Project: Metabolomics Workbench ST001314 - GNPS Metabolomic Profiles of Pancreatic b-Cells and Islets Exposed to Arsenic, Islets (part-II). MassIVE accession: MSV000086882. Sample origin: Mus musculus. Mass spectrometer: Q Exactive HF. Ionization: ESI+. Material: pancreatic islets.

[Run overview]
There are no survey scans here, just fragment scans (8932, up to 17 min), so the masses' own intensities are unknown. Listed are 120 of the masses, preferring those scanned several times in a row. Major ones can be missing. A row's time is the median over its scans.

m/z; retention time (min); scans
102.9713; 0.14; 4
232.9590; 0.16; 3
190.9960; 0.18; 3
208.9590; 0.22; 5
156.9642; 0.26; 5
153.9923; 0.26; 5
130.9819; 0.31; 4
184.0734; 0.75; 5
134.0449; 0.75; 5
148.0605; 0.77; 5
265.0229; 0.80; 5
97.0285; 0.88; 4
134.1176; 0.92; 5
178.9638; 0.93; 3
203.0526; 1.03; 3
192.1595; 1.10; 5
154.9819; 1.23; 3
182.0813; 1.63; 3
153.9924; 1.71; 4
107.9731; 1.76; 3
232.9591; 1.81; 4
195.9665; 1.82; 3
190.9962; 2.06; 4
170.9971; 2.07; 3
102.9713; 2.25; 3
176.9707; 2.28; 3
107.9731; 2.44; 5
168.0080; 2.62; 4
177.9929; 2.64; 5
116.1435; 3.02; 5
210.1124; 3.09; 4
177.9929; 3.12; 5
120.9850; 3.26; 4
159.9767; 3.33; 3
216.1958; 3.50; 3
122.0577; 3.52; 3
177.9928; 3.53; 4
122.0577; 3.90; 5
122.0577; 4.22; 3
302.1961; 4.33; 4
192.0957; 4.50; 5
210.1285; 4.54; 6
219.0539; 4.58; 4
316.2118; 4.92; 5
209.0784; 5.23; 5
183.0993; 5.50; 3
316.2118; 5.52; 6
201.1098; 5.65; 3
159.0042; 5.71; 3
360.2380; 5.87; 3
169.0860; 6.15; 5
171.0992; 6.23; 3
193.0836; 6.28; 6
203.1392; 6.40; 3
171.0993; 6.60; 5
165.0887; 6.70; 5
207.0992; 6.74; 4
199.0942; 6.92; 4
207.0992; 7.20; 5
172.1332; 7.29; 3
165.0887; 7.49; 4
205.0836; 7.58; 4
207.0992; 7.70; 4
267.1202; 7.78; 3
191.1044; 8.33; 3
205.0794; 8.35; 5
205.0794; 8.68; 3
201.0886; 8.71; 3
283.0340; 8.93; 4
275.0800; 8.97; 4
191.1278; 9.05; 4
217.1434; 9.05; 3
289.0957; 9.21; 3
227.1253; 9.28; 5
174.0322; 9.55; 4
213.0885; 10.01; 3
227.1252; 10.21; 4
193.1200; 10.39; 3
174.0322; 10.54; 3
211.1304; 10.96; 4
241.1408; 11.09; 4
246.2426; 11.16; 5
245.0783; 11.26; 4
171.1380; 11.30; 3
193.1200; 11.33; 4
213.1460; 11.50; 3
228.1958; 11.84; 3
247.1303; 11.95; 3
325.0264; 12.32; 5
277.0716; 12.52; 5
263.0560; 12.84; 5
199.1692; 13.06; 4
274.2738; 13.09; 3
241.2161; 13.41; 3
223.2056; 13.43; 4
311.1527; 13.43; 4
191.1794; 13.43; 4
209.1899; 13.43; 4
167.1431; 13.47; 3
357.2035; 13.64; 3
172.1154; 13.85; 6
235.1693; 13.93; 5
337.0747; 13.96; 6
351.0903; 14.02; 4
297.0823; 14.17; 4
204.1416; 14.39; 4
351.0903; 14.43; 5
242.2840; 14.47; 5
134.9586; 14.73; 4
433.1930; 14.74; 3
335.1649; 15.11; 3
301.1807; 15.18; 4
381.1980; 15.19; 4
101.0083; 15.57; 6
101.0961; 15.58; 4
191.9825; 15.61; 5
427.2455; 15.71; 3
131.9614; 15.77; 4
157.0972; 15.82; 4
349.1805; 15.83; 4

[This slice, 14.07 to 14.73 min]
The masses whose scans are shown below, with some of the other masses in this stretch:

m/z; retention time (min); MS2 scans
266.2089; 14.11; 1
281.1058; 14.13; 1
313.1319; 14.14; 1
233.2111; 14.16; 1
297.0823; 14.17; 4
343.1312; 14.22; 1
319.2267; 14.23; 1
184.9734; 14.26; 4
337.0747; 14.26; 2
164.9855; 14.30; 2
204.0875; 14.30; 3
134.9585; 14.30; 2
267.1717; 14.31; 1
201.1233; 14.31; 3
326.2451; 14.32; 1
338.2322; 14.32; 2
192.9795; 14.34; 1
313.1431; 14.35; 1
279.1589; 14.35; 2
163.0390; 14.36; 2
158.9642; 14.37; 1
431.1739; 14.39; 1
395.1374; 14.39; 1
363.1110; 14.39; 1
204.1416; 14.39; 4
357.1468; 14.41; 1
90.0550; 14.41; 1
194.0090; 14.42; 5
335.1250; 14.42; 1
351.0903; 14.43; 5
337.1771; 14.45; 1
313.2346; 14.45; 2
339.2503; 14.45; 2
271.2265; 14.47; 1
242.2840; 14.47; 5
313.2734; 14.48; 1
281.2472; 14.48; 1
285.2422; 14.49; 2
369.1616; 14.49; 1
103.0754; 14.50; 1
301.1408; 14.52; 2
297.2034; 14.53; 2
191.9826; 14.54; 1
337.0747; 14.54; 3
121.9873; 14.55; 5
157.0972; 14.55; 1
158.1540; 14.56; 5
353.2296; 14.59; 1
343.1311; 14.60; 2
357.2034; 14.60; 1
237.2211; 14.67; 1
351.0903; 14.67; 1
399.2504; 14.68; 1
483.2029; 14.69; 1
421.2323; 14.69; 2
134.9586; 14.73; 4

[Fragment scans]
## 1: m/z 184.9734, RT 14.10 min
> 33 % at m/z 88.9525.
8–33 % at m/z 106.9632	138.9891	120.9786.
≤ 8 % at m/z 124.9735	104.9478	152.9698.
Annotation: Likely inorganic or metal-containing ion.

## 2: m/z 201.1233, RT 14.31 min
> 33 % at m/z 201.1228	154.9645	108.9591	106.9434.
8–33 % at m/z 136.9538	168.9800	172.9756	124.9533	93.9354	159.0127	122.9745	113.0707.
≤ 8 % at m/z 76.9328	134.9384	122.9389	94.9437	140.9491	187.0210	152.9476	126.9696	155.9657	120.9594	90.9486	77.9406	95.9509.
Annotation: Likely inorganic or metal-containing ion.

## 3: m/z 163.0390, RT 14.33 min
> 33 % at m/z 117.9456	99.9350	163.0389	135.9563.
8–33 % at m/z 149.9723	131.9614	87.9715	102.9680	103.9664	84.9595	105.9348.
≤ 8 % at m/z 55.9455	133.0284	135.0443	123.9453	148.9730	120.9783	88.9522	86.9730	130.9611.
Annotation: Likely inorganic or metal-containing ion.

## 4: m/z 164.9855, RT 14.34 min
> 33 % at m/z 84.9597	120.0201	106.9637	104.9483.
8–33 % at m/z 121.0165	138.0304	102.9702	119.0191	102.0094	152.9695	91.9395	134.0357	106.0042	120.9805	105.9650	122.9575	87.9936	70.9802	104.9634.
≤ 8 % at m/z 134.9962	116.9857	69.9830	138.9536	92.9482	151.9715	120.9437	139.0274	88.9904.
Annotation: Likely inorganic or metal-containing ion.

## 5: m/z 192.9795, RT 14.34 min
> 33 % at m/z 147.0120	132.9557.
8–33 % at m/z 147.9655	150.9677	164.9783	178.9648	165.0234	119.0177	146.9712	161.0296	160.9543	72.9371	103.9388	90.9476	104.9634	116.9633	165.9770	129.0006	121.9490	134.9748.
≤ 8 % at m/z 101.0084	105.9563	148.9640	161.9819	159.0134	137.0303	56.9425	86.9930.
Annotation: Likely inorganic or metal-containing ion.

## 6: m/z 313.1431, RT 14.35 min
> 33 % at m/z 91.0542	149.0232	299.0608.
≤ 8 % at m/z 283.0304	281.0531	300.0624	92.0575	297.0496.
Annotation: [M+H]+ of C19H20O4; probably Benzyl butyl phthalate, CCCCOC(=O)c1ccccc1C(=O)OCc1ccccc1 or a near isomer. Likely class: Benzene and substituted derivatives.
Peak formulas, by exact mass: m/z 149.0232 C8H5O3+; m/z 91.0542 C7H7+

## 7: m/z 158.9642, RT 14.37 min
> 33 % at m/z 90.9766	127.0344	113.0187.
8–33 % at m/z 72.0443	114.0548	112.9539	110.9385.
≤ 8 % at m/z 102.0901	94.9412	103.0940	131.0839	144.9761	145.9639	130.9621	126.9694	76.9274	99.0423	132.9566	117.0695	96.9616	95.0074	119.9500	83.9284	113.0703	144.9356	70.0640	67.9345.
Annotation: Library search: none. No formula scored well.

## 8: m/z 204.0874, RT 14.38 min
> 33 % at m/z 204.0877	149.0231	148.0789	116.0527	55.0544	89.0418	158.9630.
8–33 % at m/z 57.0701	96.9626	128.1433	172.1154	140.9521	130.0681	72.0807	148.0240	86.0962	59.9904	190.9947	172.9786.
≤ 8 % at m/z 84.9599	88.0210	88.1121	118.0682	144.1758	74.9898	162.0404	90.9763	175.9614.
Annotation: Ion formula C9H18NS2+; adduct and structure open. This ion alone may not settle the call.
Peak formulas, by exact mass: m/z 204.0877 C9H18NS2+ precursor; m/z 172.1154 C9H18NS+ loss of S; m/z 162.0404 C6H12NS2+ loss of C3H6; m/z 148.0240 C5H10NS2+ loss of C4H8; m/z 130.0681 C6H12NS+ loss of C3H6S; m/z 128.1433 C8H18N+ loss of CS2; m/z 118.0682 C5H12NS+ loss of C4H6S; m/z 116.0527 C5H10NS+ loss of C4H8S; m/z 89.0418 C4H9S+; m/z 88.1121 C5H14N+; m/z 88.0210 C3H6NS+; m/z 86.0962 C5H12N+; m/z 72.0807 C4H10N+; m/z 59.9904 CH2NS+; m/z 57.0701 C4H9+; m/z 55.0544 C4H7+

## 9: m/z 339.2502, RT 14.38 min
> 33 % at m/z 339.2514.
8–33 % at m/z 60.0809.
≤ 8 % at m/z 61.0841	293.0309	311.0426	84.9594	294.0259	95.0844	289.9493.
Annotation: Ion formula probably C18H36NaO4+. This ion alone may not settle the call.

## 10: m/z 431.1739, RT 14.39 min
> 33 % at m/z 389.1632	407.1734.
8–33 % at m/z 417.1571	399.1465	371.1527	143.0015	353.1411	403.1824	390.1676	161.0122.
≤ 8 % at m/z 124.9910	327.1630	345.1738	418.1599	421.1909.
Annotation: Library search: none. No formula scored well. Precursor loses CH4O to 399.1465, C2H2O to 389.1632, C2H4O2 to 371.1527.

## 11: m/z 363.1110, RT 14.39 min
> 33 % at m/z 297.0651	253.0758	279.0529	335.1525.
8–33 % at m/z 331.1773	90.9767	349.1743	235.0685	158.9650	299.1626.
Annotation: Likely metal adduct ion.

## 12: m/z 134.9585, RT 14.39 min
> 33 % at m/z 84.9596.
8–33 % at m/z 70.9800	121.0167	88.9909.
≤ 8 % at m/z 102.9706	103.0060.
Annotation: Likely inorganic or metal-containing ion.

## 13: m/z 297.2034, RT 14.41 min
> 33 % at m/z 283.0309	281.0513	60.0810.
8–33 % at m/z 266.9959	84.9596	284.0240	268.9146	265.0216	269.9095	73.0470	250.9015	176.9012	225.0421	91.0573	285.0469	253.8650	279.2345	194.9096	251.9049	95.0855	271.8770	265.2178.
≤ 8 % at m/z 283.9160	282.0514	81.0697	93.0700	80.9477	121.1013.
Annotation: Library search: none. No formula scored well.

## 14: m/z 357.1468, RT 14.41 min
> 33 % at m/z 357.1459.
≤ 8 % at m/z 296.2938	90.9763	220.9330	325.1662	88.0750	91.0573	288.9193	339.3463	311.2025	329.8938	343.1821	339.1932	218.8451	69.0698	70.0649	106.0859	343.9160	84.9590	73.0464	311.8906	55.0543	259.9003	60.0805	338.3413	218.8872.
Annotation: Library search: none. No formula scored well.

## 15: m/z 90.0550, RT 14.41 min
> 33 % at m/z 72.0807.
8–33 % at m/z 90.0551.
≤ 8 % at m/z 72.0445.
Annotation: Ion formula C3H8NO2+; adduct and structure open.

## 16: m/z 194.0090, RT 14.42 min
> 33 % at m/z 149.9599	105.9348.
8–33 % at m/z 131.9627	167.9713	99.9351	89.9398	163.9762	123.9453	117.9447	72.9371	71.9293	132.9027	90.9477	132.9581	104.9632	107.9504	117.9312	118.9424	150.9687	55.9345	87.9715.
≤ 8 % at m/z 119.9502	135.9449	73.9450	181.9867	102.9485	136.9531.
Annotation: Likely inorganic or metal-containing ion.

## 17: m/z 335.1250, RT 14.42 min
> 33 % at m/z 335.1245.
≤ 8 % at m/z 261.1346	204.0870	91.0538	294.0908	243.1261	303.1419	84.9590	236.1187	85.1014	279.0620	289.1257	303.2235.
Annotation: Appears at about the same time as scan 6, and the two masses fit one molecule, C19H20O4, as [M+H]+ there and [M+Na]+ here. The ion is then C19H20NaO4+.

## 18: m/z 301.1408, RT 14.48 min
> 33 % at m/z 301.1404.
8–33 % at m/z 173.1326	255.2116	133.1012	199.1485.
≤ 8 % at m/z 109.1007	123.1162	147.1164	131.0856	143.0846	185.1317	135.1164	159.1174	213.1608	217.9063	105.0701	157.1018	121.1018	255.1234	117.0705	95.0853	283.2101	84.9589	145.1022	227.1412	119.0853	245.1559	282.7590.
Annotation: Likely formula C16H22O4 ([M+Na]+, ion C16H22NaO4+).
Possible structures for C16H22O4 [M+Na]+ (probability): Dibutyl phthalate, CCCCOC(=O)c1ccccc1C(=O)OCCCC: 0.22; Diisobutyl phthalate, CC(C)COC(=O)c1ccccc1C(=O)OCC(C)C: 0.08; Dibutyl terephthalate, CCCCOC(=O)c1ccc(C(=O)OCCCC)cc1: 0.06; none of these: 0.64
Peak formulas, by exact mass: m/z 301.1404 C16H22NaO4+ precursor; m/z 227.1412 C14H20NaO+ loss of C2H2O3; m/z 199.1485 C15H19+; m/z 185.1317 C14H17+; m/z 173.1326 C13H17+; m/z 159.1174 C12H15+; m/z 157.1018 C12H13+; m/z 147.1164 C11H15+; m/z 143.0846 C11H11+; m/z 135.1164 C10H15+; m/z 133.1012 C10H13+; m/z 131.0856 C10H11+; m/z 123.1162 C9H15+; m/z 121.1018 C9H13+; m/z 119.0853 C9H11+; m/z 117.0705 C9H9+; m/z 109.1007 C8H13+; m/z 105.0701 C8H9+; m/z 95.0853 C7H11+

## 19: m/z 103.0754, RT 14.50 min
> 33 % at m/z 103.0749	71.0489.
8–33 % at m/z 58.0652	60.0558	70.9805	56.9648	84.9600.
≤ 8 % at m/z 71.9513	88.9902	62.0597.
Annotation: Likely formula C5H10O2 ([M+H]+, ion C5H11O2+).
Possible structures for C5H10O2 [M+H]+ (probability): Methyl isobutyrate, COC(=O)C(C)C: 0.45; Methyl butyrate, CCCC(=O)OC: 0.10; none of these: 0.45
Peak formulas, by exact mass: m/z 103.0749 C5H11O2+ precursor; m/z 71.0489 C4H7O+ loss of CH4O

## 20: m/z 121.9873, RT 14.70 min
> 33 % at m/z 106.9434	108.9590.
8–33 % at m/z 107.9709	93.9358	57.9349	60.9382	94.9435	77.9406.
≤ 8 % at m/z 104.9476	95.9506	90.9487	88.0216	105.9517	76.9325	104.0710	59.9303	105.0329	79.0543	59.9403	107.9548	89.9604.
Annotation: Likely inorganic or metal-containing ion.

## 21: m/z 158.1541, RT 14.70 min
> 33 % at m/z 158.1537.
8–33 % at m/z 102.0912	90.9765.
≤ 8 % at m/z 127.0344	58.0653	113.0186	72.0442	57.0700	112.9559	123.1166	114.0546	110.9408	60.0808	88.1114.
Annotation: Ion formula probably C9H20NO+.
Peak formulas, by exact mass: m/z 158.1537 C9H20NO+ precursor; m/z 123.1166 C9H15+ loss of H2O + NH3; m/z 102.0912 C5H12NO+ loss of C4H8; m/z 88.1114 C5H14N+ loss of C4H6O; m/z 72.0442 C3H6NO+ loss of C6H14; m/z 60.0808 C3H10N+ loss of C6H10O; m/z 58.0653 C3H8N+; m/z 57.0700 C4H9+

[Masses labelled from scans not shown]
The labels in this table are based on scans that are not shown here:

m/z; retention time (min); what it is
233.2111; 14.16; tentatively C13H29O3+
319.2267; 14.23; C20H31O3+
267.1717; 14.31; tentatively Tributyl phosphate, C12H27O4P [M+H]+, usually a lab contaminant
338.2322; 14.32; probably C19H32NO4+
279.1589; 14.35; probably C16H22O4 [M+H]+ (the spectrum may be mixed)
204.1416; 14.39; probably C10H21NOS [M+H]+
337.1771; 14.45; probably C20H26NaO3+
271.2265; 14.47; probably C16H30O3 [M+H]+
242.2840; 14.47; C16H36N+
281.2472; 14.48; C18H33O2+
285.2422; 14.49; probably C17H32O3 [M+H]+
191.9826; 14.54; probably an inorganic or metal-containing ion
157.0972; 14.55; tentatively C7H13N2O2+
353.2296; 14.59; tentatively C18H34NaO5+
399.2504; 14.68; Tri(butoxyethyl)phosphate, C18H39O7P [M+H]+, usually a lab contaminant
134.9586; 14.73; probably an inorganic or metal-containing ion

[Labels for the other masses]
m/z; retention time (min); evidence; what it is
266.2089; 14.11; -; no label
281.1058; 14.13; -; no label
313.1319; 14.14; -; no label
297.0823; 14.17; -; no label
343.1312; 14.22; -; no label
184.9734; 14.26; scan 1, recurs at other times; probably an inorganic or metal-containing ion (perhaps background, or a peak's tail)
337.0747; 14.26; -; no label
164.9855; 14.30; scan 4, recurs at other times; probably an inorganic or metal-containing ion (perhaps background, or a peak's tail)
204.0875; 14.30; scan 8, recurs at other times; probably C9H18NS2+ (perhaps background, or a peak's tail)
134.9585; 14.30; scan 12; probably an inorganic or metal-containing ion
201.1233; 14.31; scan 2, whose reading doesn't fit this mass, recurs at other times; no label (perhaps background, or a peak's tail)
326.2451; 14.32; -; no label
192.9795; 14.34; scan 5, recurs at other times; probably an inorganic or metal-containing ion (perhaps background, or a peak's tail)
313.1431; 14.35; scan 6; likely Benzyl butyl phthalate or an isomer, C19H20O4 [M+H]+, usually a lab contaminant
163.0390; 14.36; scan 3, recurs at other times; probably an inorganic or metal-containing ion (perhaps background, or a peak's tail)
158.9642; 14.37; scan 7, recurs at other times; no label (perhaps background, or a peak's tail)
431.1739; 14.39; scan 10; no label
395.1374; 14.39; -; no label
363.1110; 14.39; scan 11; probably a metal adduct ion
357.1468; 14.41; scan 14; no label
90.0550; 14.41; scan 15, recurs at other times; probably C3H8NO2+ (perhaps background, or a peak's tail)
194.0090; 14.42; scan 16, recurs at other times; probably an inorganic or metal-containing ion (perhaps background, or a peak's tail)
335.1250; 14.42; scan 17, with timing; probably [M+Na]+ of the molecule that gives 313.1431 (likely Benzyl butyl phthalate or an isomer), usually a lab contaminant
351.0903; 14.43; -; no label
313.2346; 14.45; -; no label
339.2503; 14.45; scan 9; tentatively C18H36NaO4+
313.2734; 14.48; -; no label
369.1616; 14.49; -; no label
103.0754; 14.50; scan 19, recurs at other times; probably C5H10O2 [M+H]+ (perhaps background, or a peak's tail)
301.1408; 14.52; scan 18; probably C16H22O4 [M+Na]+
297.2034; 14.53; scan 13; no label
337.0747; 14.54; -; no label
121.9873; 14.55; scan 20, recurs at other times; probably an inorganic or metal-containing ion (perhaps background, or a peak's tail)
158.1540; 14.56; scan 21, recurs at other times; tentatively C9H20NO+ (perhaps background, or a peak's tail)
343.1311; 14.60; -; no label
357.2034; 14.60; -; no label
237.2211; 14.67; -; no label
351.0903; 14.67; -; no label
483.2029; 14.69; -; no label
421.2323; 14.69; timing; probably [M+Na]+ of the molecule that gives 399.2504 (Tri(butoxyethyl)phosphate), usually a lab contaminant

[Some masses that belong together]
- At 14.35 min, 2 masses probably come from one molecule, likely Benzyl butyl phthalate or an isomer (C19H20O4), usually a lab contaminant: 313.1431 [M+H]+ and 335.1250 [M+Na]+.
- At 14.68 min, 2 masses probably come from one molecule, Tri(butoxyethyl)phosphate (C18H39O7P), usually a lab contaminant: 399.2504 [M+H]+ and 421.2323 [M+Na]+.